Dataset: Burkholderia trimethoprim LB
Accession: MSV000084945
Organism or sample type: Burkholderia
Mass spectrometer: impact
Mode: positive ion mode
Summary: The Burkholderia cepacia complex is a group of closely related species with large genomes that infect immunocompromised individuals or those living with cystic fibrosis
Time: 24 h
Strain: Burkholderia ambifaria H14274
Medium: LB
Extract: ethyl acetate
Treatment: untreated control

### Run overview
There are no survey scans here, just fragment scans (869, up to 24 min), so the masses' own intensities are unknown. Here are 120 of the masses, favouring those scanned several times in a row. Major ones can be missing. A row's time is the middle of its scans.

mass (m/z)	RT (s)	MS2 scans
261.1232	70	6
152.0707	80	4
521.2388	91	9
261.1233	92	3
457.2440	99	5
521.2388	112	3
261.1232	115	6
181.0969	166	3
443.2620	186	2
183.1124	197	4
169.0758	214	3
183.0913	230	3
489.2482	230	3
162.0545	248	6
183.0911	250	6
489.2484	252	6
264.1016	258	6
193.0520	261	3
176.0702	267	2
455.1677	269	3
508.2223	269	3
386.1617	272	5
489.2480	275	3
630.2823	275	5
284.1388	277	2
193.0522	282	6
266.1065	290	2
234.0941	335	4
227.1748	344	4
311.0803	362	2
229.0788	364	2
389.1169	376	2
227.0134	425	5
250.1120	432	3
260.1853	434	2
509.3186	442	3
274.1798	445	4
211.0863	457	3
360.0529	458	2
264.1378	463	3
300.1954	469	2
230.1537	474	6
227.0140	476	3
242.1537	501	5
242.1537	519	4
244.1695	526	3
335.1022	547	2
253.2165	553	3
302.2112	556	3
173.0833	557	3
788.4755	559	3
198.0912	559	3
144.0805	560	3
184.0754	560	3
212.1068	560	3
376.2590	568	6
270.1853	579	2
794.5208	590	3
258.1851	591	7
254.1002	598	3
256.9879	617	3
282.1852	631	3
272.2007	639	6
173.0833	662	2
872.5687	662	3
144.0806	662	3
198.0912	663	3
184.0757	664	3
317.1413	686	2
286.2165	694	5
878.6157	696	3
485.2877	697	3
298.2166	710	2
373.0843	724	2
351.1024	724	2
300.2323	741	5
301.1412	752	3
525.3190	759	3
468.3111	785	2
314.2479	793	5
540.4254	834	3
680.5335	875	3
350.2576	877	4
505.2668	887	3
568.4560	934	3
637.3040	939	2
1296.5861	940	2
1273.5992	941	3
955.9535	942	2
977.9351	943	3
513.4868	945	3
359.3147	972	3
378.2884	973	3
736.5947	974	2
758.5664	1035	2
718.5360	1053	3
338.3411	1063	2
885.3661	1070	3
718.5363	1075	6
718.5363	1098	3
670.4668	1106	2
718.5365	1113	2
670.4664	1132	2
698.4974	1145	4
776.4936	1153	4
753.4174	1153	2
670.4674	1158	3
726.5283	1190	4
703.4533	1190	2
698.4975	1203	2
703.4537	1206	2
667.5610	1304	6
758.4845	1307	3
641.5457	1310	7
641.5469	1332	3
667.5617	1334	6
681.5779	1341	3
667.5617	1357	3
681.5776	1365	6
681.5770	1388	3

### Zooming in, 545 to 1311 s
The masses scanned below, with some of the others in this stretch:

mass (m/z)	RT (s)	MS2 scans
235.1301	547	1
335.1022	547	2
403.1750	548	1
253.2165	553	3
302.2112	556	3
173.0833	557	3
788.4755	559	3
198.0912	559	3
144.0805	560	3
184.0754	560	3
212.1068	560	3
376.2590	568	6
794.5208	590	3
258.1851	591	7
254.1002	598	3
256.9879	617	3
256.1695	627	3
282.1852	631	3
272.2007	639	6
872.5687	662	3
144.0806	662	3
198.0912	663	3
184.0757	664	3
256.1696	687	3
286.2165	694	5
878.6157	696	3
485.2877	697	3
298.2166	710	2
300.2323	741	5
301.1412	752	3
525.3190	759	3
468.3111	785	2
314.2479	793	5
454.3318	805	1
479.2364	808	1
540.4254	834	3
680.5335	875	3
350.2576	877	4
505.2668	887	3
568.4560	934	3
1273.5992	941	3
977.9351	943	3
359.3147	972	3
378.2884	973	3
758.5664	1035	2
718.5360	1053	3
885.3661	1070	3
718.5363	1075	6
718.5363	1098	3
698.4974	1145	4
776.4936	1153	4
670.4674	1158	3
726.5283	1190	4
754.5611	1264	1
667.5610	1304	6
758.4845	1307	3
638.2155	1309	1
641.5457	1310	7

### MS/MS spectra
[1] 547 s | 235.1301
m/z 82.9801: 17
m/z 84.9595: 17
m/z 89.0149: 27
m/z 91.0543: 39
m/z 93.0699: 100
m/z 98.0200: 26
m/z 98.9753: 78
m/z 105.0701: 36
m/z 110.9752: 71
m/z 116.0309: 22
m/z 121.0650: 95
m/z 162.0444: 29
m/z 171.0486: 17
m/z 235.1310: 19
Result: Best ion formula, uncertain: C12H20NaO3+. The call may need more than this one scan. Much of the strong signal is not assigned to this ion.

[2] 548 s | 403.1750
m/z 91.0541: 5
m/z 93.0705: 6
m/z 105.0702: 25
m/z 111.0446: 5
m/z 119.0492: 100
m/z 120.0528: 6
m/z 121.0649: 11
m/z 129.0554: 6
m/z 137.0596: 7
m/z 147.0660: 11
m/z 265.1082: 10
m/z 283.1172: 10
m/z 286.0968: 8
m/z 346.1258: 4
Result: Likely formula C22H26O7 ([M+H]+, ion C22H27O7+).
Structure candidates for C22H26O7 [M+H]+, most likely first: Cc1ccc(C2OC3COC(c4ccc(CO)cc4)OC3C(C(O)CO)O2)cc1 (in silico): 0.06; Cc1ccc(C2OCC3OC(c4ccc(CO)cc4)OC(C(O)CO)C3O2)cc1 (in silico): 0.04; Cc1ccc(C(=O)OCC(O)C(O)C(O)C2COC(c3ccc(C)cc3)O2)cc1 (in silico): 0.04; other: 0.86
Annotated peaks: 283.1172 C14H19O6+; 265.1082 C14H17O5+; 147.0660 C6H11O4+; 137.0596 C8H9O2+; 129.0554 C6H9O3+; 121.0649 C8H9O+; 119.0492 C8H7O+; 111.0446 C6H7O2+; 105.0702 C8H9+; 93.0705 C7H9+; 91.0541 C7H7+

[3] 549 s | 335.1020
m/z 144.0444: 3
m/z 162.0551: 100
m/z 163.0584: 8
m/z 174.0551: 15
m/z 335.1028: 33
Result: Likely formula C19H14N2O4 ([M+H]+, ion C19H15N2O4+).
Structure candidates for C19H14N2O4 [M+H]+, most likely first: O=c1[nH]c2ccccc2c(O)c1Cc1c(O)c2ccccc2[nH]c1=O: 0.37; other: 0.63
Annotated peaks: 335.1028 precursor; 174.0551 C10H8NO2+; 162.0551 C9H8NO2+

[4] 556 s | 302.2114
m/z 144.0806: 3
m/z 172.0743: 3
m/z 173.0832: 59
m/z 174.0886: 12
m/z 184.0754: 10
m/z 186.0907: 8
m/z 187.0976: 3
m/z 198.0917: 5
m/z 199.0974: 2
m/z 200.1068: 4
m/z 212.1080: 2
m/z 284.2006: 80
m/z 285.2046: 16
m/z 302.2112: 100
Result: Likely formula C19H27NO2 ([M+H]+, ion C19H28NO2+).
Structure candidates for C19H27NO2 [M+H]+, most likely first: CCCCCCCCCc1c(C)c(O)c2ccccc2[n+]1[O-]: 0.26; Cc1c(CCCCCCCCCO)[nH]c2ccccc2c1=O (in silico): 0.04; other: 0.70
Annotated peaks: 302.2112 precursor; 284.2006 C19H26NO+; 200.1068 C13H14NO+; 186.0907 C12H12NO+; 173.0832 C11H11NO+•

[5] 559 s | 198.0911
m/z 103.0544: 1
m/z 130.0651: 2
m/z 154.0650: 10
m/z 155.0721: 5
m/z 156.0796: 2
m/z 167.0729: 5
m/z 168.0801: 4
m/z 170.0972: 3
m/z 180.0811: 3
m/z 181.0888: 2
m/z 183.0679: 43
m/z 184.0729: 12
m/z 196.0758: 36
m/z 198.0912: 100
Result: The ion is C13H12NO+.
Annotated peaks: 198.0912 precursor; 183.0679 C12H9NO+•; 180.0811 C13H10N+; 170.0972 C12H12N+; 168.0801 C12H10N+; 167.0729 C12H9N+•; 155.0721 C11H9N+•; 154.0650 C11H8N+; 130.0651 C9H8N+

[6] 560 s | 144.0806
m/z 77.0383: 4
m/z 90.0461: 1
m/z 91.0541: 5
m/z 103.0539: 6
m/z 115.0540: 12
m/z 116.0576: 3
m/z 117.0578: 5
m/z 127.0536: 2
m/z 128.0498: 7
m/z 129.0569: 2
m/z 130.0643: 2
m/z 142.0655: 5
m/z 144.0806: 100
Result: The ion is C10H10N+. Class: Indoles and derivatives.
Annotated peaks: 144.0806 precursor; 130.0643 C9H8N+; 129.0569 C9H7N+•; 128.0498 C9H6N+; 127.0536 C10H7+; 117.0578 C8H7N+•; 115.0540 C9H7+; 103.0539 C8H7+; 91.0541 C7H7+; 90.0461 C7H6+•; 77.0383 C6H5+

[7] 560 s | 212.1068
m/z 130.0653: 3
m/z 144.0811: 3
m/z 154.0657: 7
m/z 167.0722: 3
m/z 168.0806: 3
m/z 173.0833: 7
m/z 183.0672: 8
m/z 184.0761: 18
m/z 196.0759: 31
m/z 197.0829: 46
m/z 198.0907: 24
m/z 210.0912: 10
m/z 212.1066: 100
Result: Level 4: C14H13NO | [M+H]+.
Annotated peaks: 212.1066 precursor; 198.0907 C13H12NO+; 197.0829 C13H11NO+•; 196.0759 C13H10NO+; 184.0761 C12H10NO+; 183.0672 C12H9NO+•; 173.0833 C11H11NO+•; 168.0806 C12H10N+; 154.0657 C11H8N+; 144.0811 C10H10N+; 130.0653 C9H8N+

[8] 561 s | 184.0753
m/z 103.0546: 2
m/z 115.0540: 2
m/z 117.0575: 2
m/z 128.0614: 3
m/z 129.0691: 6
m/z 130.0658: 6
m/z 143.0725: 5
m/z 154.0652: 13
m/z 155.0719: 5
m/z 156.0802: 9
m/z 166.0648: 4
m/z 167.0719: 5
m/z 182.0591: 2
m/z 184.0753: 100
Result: The ion is C12H10NO+.
Annotated peaks: 184.0753 precursor; 166.0648 C12H8N+; 156.0802 C11H10N+; 154.0652 C11H8N+; 143.0725 C10H9N+•; 130.0658 C9H8N+; 129.0691 C10H9+; 128.0614 C10H8+•; 117.0575 C8H7N+•; 115.0540 C9H7+; 103.0546 C8H7+

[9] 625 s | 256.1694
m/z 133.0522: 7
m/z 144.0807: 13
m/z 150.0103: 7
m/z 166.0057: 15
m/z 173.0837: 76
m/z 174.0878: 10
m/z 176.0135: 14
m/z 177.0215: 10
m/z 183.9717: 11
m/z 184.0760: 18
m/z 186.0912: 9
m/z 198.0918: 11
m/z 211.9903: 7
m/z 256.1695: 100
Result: The ion is C17H22NO+.
Annotated peaks: 256.1695 precursor; 198.0918 C13H12NO+; 186.0912 C12H12NO+; 184.0760 C12H10NO+; 173.0837 C11H11NO+•; 144.0807 C10H10N+

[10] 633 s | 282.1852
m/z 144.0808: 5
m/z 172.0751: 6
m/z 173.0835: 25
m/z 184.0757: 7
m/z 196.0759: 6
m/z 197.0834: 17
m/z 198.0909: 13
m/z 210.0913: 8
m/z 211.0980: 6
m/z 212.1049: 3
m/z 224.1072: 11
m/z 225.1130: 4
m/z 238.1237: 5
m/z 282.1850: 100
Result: Likely formula C19H23NO ([M+H]+, ion C19H24NO+). Class: Quinolines and derivatives.
Structure candidates, most likely first: CCCCC=CC=CCc1[nH]c2ccccc2c(=O)c1C as [M+H]+ (in silico): 0.16; 1-hydroxy-3-methyl-2-[(E)-non-2-enyl]quinolin-4-one, CCCCCCC=CCc1c(C)c(=O)c2ccccc2n1O as [M+H-H2O]+: 0.04; other: 0.80
Annotated peaks: 282.1850 precursor; 238.1237 C16H16NO+; 224.1072 C15H14NO+; 210.0913 C14H12NO+; 198.0909 C13H12NO+; 197.0834 C13H11NO+•; 196.0759 C13H10NO+; 184.0757 C12H10NO+; 173.0835 C11H11NO+•; 172.0751 C11H10NO+; 144.0808 C10H10N+

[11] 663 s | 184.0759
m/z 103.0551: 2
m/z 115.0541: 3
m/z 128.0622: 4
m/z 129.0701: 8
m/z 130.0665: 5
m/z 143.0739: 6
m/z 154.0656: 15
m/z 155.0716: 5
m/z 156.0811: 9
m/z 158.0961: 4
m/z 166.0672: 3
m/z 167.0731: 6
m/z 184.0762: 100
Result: The ion is C12H10NO+.
Annotated peaks: 184.0762 precursor; 167.0731 C12H9N+•; 156.0811 C11H10N+; 154.0656 C11H8N+; 143.0739 C10H9N+•; 129.0701 C10H9+; 128.0622 C10H8+•; 115.0541 C9H7+; 103.0551 C8H7+

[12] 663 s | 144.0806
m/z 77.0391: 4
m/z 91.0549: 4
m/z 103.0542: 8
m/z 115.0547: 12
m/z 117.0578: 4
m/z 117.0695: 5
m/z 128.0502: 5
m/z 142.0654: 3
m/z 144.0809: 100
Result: The ion is C10H10N+. Class: Indoles and derivatives.
Annotated peaks: 144.0809 precursor; 128.0502 C9H6N+; 117.0695 C9H9+; 117.0578 C8H7N+•; 115.0547 C9H7+; 103.0542 C8H7+; 91.0549 C7H7+; 77.0391 C6H5+

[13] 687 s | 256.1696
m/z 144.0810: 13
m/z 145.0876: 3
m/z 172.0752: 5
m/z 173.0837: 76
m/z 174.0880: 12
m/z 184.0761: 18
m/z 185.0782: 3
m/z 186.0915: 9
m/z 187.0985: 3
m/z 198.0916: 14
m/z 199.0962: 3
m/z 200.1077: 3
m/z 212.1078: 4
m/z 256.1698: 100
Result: The ion is C17H22NO+.
Annotated peaks: 256.1698 precursor; 212.1078 C14H14NO+; 198.0916 C13H12NO+; 186.0915 C12H12NO+; 184.0761 C12H10NO+; 173.0837 C11H11NO+•; 172.0752 C11H10NO+; 144.0810 C10H10N+

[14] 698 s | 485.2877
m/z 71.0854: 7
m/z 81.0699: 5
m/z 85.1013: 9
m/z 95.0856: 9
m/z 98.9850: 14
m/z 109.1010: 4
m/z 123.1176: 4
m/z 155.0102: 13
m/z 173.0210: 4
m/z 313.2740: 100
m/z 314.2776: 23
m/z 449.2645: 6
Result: C22H45O9P, [M+H]+: LPG 16:0 or an isomer (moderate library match). Branching and the place of the chain on the backbone are not determined.
Annotated peaks: 449.2645 C22H42O7P+; 313.2740 C19H37O3+; 173.0210 C3H10O6P+; 155.0102 C3H8O5P+; 109.1010 C8H13+

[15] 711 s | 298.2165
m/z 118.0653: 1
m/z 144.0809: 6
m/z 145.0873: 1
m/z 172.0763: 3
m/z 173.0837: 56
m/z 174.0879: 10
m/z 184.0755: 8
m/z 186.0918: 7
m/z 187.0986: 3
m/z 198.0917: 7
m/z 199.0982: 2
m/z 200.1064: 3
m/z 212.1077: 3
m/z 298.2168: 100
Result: Likely formula C20H27NO ([M+H]+, ion C20H28NO+).
Structure candidates for C20H27NO [M+H]+, most likely first: 2-dec-2-enyl-3-methyl-1H-quinolin-4-one, CCCCCCCC=CCc1[nH]c2ccccc2c(=O)c1C (in silico): 0.08; 3-ethyl-2-non-2-enyl-1H-quinolin-4-one, CCCCCCC=CCc1[nH]c2ccccc2c(=O)c1CC: 0.07; 1,3-dimethyl-2-[(E)-non-2-enyl]quinolin-4-one, CCCCCCC=CCc1c(C)c(=O)c2ccccc2n1C: 0.04; other: 0.81
Annotated peaks: 298.2168 precursor; 212.1077 C14H14NO+; 200.1064 C13H14NO+; 198.0917 C13H12NO+; 186.0918 C12H12NO+; 184.0755 C12H10NO+; 173.0837 C11H11NO+•; 172.0763 C11H10NO+; 144.0809 C10H10N+

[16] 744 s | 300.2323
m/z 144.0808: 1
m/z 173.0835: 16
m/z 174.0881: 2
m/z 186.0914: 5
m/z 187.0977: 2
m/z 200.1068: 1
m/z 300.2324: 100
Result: Likely formula C20H29NO ([M+H]+, ion C20H30NO+).
Structure candidates for C20H29NO [M+H]+, most likely first: 2-decyl-3-methyl-1H-quinolin-4-one, CCCCCCCCCCc1[nH]c2ccccc2c(=O)c1C (in silico): 0.19; 2-Undecyl-4(1H)-quinolinone, CCCCCCCCCCCc1cc(=O)c2ccccc2[nH]1: 0.04; CCCCCCCCCCc1cc(OC)c2ccccc2n1: 0.04; 2-(6,7-dimethyloctyl)-3-methyl-1H-quinolin-4-one, Cc1c(CCCCCC(C)C(C)C)[nH]c2ccccc2c1=O: 0.04; 1-methyl-2-n-decylquinolin-4(1h)-one, CCCCCCCCCCc1cc(=O)c2ccccc2n1C: 0.03; other: 0.66
Annotated peaks: 300.2324 precursor; 200.1068 C13H14NO+; 186.0914 C12H12NO+; 173.0835 C11H11NO+•; 144.0808 C10H10N+

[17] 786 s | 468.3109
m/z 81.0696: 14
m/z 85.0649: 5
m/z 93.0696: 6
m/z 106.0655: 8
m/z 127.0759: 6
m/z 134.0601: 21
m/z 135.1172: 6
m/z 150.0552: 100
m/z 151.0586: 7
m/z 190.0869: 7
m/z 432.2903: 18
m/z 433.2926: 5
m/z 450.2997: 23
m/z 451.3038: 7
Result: The ion is C29H42NO4+.
Annotated peaks: 450.2997 C29H40NO3+; 432.2903 C29H38NO2+; 190.0869 C11H12NO2+; 150.0552 C8H8NO2+; 135.1172 C10H15+; 134.0601 C8H8NO+; 127.0759 C7H11O2+; 106.0655 C7H8N+; 93.0696 C7H9+; 85.0649 C5H9O+; 81.0696 C6H9+

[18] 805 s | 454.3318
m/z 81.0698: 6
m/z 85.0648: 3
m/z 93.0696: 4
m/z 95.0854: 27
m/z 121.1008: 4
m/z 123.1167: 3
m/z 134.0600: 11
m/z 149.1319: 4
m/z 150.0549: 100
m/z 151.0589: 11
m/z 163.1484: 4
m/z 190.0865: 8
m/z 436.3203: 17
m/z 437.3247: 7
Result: The ion is C29H44NO3+.
Annotated peaks: 436.3203 C29H42NO2+; 190.0865 C11H12NO2+; 150.0549 C8H8NO2+; 149.1319 C11H17+; 134.0600 C8H8NO+; 121.1008 C9H13+; 95.0854 C7H11+; 93.0696 C7H9+; 81.0698 C6H9+

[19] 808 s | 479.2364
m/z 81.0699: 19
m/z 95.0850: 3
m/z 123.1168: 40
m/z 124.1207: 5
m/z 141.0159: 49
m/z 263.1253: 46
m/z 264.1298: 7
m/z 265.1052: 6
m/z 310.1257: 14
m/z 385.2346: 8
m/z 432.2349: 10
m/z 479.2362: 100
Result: Likely formula C22H36N2O8 ([M+Na]+, ion C22H36N2NaO8+).
Annotated peaks: 479.2362 precursor; 385.2346 C19H33N2O6+; 310.1257 C13H21NNaO6+; 265.1052 C12H18NaO5+; 141.0159 C4H6NaO4+; 123.1168 C9H15+; 95.0850 C7H11+; 81.0699 C6H9+

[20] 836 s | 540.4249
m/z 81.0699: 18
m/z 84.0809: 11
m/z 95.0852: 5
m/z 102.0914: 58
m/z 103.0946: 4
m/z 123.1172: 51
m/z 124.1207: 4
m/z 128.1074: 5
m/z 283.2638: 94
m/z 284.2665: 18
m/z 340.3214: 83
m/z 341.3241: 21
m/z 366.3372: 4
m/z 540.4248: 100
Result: Likely formula C31H57NO6 ([M+H]+, ion C31H58NO6+).
Structure candidates for C31H57NO6 [M+H]+, most likely first: CCCCCCCCCCCCCCCC(=O)OCCN1C(C)(C)CC(OC(=O)CCC(=O)O)CC1(C)C (in silico): 0.23; other: 0.77
Annotated peaks: 540.4248 precursor; 366.3372 C23H44NO2+; 340.3214 C21H42NO2+; 283.2638 C18H35O2+; 128.1074 C7H14NO+; 123.1172 C9H15+; 102.0914 C5H12NO+; 95.0852 C7H11+; 84.0809 C5H10N+; 81.0699 C6H9+

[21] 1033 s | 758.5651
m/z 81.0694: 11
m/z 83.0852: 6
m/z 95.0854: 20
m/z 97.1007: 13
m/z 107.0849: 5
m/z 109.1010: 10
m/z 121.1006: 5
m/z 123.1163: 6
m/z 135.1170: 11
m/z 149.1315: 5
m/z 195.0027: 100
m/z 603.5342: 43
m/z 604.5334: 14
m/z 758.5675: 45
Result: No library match. No formula scored well. Small ions: 135.1170 C10H15+, 123.1163 C9H15+, 109.1010 C8H13+, 107.0849 C8H11+, 97.1007 C7H13+, 95.0854 C7H11+, 83.0852 C6H11+, 81.0694 C6H9+.

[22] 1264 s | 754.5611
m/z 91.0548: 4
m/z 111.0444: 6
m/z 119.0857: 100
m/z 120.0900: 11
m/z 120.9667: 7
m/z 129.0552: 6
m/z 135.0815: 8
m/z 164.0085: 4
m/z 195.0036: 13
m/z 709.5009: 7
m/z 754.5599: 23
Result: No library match. No formula scored well. Small ions: 129.0552 C6H9O3+, 119.0857 C9H11+, 111.0444 C6H7O2+.

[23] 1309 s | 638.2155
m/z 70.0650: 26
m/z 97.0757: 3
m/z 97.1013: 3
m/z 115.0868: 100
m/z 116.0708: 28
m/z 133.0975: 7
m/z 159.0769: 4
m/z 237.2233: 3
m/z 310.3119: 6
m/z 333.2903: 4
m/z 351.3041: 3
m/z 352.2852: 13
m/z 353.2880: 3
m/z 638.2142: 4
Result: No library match. No formula scored well. Small ions: 116.0708 C5H10NO2+, 115.0868 C5H11N2O+, 70.0650 C4H8N+. Often a marker: 70.0650 (proline immonium); isomers are possible.

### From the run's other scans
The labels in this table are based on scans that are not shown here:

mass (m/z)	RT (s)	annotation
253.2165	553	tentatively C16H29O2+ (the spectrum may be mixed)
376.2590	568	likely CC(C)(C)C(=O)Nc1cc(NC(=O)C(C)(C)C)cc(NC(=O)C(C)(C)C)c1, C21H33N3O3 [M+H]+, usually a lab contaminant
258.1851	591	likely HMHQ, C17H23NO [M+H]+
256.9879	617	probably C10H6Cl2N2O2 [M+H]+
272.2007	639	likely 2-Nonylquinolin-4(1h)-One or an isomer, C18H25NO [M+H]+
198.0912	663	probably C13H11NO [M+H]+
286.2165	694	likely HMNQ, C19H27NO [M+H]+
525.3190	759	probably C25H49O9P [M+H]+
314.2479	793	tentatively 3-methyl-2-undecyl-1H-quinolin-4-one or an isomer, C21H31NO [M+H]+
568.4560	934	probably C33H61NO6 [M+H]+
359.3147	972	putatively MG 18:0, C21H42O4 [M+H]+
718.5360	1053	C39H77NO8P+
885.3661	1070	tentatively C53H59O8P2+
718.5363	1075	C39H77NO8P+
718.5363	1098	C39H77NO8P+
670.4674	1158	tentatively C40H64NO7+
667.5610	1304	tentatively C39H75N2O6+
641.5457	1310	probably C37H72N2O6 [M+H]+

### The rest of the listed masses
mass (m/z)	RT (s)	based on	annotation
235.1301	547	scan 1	tentatively C12H20NaO3+ (the spectrum may be mixed)
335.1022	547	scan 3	probably C19H14N2O4 [M+H]+
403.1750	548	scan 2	probably C22H26O7 [M+H]+
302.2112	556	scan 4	probably C19H27NO2 [M+H]+
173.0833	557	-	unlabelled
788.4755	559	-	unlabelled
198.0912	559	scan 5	C13H12NO+
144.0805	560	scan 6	C10H10N+
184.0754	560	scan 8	C12H10NO+
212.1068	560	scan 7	probably C14H13NO [M+H]+
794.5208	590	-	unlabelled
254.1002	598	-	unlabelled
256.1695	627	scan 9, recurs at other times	C17H22NO+ (perhaps background, or a peak's tail)
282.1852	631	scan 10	probably C19H23NO [M+H]+
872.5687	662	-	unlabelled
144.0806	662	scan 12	C10H10N+
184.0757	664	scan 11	C12H10NO+
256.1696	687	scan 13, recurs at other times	C17H22NO+ (perhaps background, or a peak's tail)
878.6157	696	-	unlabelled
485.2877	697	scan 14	tentatively LPG 16:0 or an isomer, C22H45O9P [M+H]+
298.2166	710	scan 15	probably C20H27NO [M+H]+
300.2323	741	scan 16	probably C20H29NO [M+H]+
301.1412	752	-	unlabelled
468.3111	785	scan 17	C29H42NO4+
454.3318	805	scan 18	C29H44NO3+
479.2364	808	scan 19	probably C22H36N2O8 [M+Na]+
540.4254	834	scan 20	probably C31H57NO6 [M+H]+
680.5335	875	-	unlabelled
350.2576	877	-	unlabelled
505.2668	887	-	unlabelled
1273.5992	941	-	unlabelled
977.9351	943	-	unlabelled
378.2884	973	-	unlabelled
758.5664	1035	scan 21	unlabelled
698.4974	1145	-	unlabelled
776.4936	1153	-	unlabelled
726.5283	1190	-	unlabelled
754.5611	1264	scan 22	unlabelled
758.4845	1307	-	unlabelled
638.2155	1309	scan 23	unlabelled